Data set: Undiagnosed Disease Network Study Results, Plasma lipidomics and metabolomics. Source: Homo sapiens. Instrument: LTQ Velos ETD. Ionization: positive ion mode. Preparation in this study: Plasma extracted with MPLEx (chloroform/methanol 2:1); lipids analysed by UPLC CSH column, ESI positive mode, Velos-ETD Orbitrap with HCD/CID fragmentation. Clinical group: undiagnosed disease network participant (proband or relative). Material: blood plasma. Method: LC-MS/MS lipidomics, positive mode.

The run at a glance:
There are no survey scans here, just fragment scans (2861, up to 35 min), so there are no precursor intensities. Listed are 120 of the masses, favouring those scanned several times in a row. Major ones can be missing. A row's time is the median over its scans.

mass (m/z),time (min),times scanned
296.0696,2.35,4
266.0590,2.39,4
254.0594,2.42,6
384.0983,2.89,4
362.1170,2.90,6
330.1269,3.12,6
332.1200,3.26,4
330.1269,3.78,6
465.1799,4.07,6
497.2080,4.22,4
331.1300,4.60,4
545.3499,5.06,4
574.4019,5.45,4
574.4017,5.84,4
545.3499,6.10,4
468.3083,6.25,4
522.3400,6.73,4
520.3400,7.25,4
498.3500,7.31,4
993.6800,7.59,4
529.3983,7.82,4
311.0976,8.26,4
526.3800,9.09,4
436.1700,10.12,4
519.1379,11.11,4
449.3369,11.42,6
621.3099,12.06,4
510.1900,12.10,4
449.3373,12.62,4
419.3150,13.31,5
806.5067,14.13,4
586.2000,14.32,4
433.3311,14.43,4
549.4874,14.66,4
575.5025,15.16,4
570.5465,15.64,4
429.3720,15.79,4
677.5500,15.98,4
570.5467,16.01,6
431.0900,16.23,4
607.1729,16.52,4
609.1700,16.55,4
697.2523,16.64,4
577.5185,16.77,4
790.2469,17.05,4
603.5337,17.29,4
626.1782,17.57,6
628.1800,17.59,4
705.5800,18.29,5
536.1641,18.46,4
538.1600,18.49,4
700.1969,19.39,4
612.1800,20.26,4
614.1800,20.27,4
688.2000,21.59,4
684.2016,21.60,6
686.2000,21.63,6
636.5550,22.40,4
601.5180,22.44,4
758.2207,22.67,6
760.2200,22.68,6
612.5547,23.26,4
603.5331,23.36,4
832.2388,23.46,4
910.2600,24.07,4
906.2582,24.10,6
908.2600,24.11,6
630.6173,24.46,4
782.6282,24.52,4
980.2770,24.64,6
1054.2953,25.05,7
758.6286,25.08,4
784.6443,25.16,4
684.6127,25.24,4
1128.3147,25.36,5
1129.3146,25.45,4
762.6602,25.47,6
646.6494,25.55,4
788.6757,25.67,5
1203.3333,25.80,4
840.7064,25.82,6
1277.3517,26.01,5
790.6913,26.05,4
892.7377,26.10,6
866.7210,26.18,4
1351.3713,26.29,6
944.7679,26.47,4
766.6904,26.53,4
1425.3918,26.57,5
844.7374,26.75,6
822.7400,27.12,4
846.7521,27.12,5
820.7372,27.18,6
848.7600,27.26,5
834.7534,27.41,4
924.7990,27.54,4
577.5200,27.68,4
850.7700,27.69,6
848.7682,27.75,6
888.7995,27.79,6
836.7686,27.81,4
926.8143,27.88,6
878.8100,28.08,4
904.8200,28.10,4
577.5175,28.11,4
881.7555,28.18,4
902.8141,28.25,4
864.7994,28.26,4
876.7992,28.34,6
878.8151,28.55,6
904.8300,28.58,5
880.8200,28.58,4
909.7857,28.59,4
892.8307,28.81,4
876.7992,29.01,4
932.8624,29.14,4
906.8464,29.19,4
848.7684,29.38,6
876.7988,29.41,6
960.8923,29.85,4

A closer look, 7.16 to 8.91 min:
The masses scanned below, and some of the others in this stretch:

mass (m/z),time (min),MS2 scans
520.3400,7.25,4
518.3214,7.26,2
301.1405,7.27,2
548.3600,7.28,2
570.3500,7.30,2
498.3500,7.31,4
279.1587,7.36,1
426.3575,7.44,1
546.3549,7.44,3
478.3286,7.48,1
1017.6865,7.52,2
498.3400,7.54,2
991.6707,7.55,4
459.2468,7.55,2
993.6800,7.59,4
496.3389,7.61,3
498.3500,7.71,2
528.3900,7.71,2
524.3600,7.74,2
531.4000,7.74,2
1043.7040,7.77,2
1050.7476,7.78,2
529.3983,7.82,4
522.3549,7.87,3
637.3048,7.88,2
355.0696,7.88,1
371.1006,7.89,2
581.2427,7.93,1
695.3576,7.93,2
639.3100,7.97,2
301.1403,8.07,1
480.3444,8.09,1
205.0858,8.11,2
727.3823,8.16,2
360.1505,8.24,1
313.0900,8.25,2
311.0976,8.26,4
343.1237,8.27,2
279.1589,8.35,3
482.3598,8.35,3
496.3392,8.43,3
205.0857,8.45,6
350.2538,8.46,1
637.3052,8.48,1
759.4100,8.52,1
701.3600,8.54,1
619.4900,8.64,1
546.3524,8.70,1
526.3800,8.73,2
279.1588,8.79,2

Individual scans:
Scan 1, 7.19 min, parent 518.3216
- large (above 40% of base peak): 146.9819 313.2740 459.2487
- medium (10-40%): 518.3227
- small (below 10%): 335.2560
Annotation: A weak lead: LPC 16:0, C24H50NO7P, [M+Na]+. Confidence 0.64.
Peak assignments:
  146.9819 C2H5NaO4P+
  313.2740 C19H37O3+
  459.2487 C21H41NaO7P+ (C3H9N lost)
  518.3227 C24H50NNaO7P+ (precursor)

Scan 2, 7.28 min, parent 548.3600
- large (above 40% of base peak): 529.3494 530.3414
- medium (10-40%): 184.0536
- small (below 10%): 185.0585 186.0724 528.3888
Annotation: Tentative composition C28H53NO7P+. What was isolated is the M+2 isotope of that ion.

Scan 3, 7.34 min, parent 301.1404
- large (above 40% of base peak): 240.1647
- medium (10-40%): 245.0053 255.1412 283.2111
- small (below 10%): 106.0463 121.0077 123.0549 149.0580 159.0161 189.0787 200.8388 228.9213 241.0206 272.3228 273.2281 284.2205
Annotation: Composition C16H22NaO4+; not identified further. Another ion of the same compound would help confirm this. Much of the strong signal is not assigned to this ion.

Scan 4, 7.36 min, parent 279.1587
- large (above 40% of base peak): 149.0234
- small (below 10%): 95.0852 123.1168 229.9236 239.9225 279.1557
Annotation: C16H23O4+; most likely C16H22O4 as [M+H]+. No structure assigned. Confidence 0.92. Class: Benzene and substituted derivatives.
Peak assignments:
  149.0234 C8H5O3+ (C8H18O lost)

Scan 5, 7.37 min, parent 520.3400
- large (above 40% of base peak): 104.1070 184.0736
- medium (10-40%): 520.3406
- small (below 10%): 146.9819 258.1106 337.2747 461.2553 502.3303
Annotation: C26H51NO7P+; most likely C26H50NO7P as [M+H]+. No structure assigned. Confidence 0.97.
Peak assignments:
  104.1070 C5H14NO+
  184.0736 C5H15NO4P+
  502.3303 C26H49NO6P+ (H2O lost)
  520.3406 C26H51NO7P+ (precursor)

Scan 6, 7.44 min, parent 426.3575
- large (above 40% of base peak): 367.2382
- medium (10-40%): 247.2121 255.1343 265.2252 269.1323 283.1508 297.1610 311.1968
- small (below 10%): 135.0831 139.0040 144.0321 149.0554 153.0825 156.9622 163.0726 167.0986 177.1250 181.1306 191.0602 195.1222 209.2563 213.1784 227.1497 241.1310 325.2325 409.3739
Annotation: Composition C25H48NO4+; not identified further. A better scan would help confirm this. Much of the strong signal is not assigned to this ion.

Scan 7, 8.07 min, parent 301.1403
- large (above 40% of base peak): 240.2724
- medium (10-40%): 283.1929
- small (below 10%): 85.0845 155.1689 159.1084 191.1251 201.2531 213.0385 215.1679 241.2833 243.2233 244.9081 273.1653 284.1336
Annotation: Composition C16H22NaO4+; not identified further. Another ion of the same compound would help confirm this. Much of the strong signal is not assigned to this ion.

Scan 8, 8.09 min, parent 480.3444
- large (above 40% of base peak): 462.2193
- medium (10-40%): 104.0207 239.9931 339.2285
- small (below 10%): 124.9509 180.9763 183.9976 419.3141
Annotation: Composition C24H51NO6P+; not identified further. A better scan would help confirm this. Much of the strong signal is not assigned to this ion.

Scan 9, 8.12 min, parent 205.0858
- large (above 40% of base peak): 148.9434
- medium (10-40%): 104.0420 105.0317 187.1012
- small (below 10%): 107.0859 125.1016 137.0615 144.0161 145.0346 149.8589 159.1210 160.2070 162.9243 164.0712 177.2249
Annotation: Tentative composition C12H13O3+. A better scan would help confirm this. Much of the strong signal is not assigned to this ion.

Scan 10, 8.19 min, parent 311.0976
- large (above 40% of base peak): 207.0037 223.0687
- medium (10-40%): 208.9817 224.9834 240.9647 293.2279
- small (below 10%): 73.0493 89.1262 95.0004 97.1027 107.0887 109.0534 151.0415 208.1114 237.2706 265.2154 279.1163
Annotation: Likely siloxane background ion. A better scan would help confirm this. Confidence 0.93.

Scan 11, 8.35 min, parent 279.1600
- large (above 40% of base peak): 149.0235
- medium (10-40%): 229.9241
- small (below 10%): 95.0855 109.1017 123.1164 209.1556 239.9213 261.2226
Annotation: C16H23O4+; most likely C16H22O4 as [M+H]+. No structure assigned. Confidence 0.91. Class: Benzene and substituted derivatives.
Peak assignments:
  149.0235 C8H5O3+ (C8H18O lost)

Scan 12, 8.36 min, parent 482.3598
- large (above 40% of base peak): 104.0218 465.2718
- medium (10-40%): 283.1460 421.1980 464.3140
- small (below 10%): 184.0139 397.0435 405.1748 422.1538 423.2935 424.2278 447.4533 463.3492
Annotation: Composition C24H53NO6P+; not identified further. A better scan would help confirm this. Much of the strong signal is not assigned to this ion.

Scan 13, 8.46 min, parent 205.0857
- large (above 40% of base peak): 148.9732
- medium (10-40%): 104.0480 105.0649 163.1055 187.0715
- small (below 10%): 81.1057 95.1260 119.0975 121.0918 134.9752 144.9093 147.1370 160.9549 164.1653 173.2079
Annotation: Tentative composition C12H13O3+. A better scan would help confirm this. Much of the strong signal is not assigned to this ion.

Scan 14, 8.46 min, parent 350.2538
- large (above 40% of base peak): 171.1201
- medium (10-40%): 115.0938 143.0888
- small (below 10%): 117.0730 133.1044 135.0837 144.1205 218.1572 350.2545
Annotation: Formula candidates: C18H40NOS2+ 0.18.

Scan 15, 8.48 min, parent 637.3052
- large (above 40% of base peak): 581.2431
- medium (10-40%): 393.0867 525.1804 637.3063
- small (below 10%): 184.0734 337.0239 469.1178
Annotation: [M+H]+ of C33H50O8P2; best candidate, uncertain: CC(C)(C)c1ccc(OP2(=O)OCC3(CO2)COP(=O)(Oc2ccc(C(C)(C)C)cc2C(C)(C)C)OC3)c(C(C)(C)C)c1. A better scan would help confirm this. Confidence 0.59.
Candidates for C33H50O8P2 [M+H]+, with the chance of each:
  CC(C)(C)c1ccc(OP2(=O)OCC3(CO2)COP(=O)(Oc2ccc(C(C)(C)C)cc2C(C)(C)C)OC3)c(C(C)(C)C)c1: 0.59
  not listed: 0.41
Peak assignments:
  337.0239 C11H15O8P2+
  393.0867 C15H23O8P2+
  525.1804 C25H35O8P2+ (C8H16 lost)
  581.2431 C29H43O8P2+ (C4H8 lost)
  637.3063 C33H51O8P2+ (precursor)

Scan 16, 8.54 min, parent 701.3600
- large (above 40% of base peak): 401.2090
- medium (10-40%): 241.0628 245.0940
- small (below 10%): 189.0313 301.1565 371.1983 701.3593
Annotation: Tentative composition C35H59O10P2+. Confidence 0.75.
Peak assignments:
  189.0313 C7H10O4P+
  241.0628 C11H14O4P+
  245.0940 C11H18O4P+
  401.2090 C20H34O6P+
  701.3593 C35H59O10P2+ (precursor)

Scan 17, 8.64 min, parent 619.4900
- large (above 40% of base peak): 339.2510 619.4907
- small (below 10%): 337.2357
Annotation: Tentative composition C36H68NaO6+. Confidence 0.51.
Peak assignments:
  339.2510 C18H36NaO4+
  619.4907 C36H68NaO6+ (precursor)

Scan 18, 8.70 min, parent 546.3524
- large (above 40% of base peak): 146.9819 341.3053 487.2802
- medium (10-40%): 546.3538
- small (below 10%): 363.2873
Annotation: Likely the lipid LPC 18:0 (C26H54NO7P, [M+Na]+). Confidence 0.74.
Peak assignments:
  146.9819 C2H5NaO4P+
  341.3053 C21H41O3+
  487.2802 C23H45NaO7P+ (C3H9N lost)
  546.3538 C26H54NNaO7P+ (precursor)

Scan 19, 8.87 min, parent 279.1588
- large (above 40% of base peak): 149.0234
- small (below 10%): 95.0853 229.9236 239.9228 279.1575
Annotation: C16H23O4+; most likely C16H22O4 as [M+H]+. No structure assigned. Confidence 0.92. Class: Benzene and substituted derivatives.
Peak assignments:
  149.0234 C8H5O3+ (C8H18O lost)
  279.1575 C16H23O4+ (precursor)

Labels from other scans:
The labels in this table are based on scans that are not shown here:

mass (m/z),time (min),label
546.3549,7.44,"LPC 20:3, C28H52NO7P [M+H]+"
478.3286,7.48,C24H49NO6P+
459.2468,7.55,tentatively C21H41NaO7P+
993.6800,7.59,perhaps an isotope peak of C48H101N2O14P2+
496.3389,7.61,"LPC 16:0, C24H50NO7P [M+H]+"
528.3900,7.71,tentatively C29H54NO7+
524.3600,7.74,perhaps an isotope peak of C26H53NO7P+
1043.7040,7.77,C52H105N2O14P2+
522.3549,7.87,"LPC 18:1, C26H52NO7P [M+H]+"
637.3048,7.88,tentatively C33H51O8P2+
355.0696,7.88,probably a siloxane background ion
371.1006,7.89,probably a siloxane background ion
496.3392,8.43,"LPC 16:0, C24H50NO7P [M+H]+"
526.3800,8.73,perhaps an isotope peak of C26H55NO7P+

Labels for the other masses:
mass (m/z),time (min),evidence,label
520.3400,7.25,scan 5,probably C26H50NO7P [M+H]+
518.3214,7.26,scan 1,"tentatively LPC 16:0, C24H50NO7P [M+Na]+"
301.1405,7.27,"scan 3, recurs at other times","probably C16H22NaO4+ (the spectrum may be mixed) (perhaps background, or a peak's tail)"
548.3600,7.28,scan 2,perhaps an isotope peak of C28H53NO7P+
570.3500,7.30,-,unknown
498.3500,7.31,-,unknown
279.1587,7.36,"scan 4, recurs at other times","probably C16H22O4 [M+H]+ (perhaps background, or a peak's tail)"
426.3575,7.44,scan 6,probably C25H48NO4+ (the spectrum may be mixed)
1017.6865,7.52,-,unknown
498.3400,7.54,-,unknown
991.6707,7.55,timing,probably [2M+H]+ of the molecule that gives 496.3389 (LPC 16:0)
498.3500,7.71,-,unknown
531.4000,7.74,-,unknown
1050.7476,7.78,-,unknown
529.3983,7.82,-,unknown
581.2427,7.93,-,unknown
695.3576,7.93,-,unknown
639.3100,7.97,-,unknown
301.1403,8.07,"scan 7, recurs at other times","probably C16H22NaO4+ (the spectrum may be mixed) (perhaps background, or a peak's tail)"
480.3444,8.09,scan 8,probably C24H51NO6P+ (the spectrum may be mixed)
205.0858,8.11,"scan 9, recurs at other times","tentatively C12H13O3+ (the spectrum may be mixed) (perhaps background, or a peak's tail)"
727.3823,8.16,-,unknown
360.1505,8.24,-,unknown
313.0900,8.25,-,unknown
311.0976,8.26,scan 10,probably a siloxane background ion
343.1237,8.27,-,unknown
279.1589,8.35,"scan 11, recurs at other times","probably C16H22O4 [M+H]+ (perhaps background, or a peak's tail)"
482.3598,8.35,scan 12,probably C24H53NO6P+ (the spectrum may be mixed)
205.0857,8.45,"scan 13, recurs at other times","tentatively C12H13O3+ (the spectrum may be mixed) (perhaps background, or a peak's tail)"
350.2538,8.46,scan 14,unknown
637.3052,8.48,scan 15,"tentatively CC(C)(C)c1ccc(OP2(=O)OCC3(CO2)COP(=O)(Oc2ccc(C(C)(C)C)cc2C(C)(C)C)OC3)c(C(C)(C)C)c1, C33H50O8P2 [M+H]+, usually a lab contaminant"
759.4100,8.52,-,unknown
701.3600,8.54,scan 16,tentatively C35H59O10P2+
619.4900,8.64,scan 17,tentatively C36H68NaO6+
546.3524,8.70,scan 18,"likely LPC 18:0, C26H54NO7P [M+Na]+"
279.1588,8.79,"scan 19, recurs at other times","probably C16H22O4 [M+H]+ (perhaps background, or a peak's tail)"

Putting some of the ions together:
- At 7.61 min, 2 masses probably come from one molecule, LPC 16:0 (C24H50NO7P): 496.3389 [M+H]+ and 991.6707 [2M+H]+.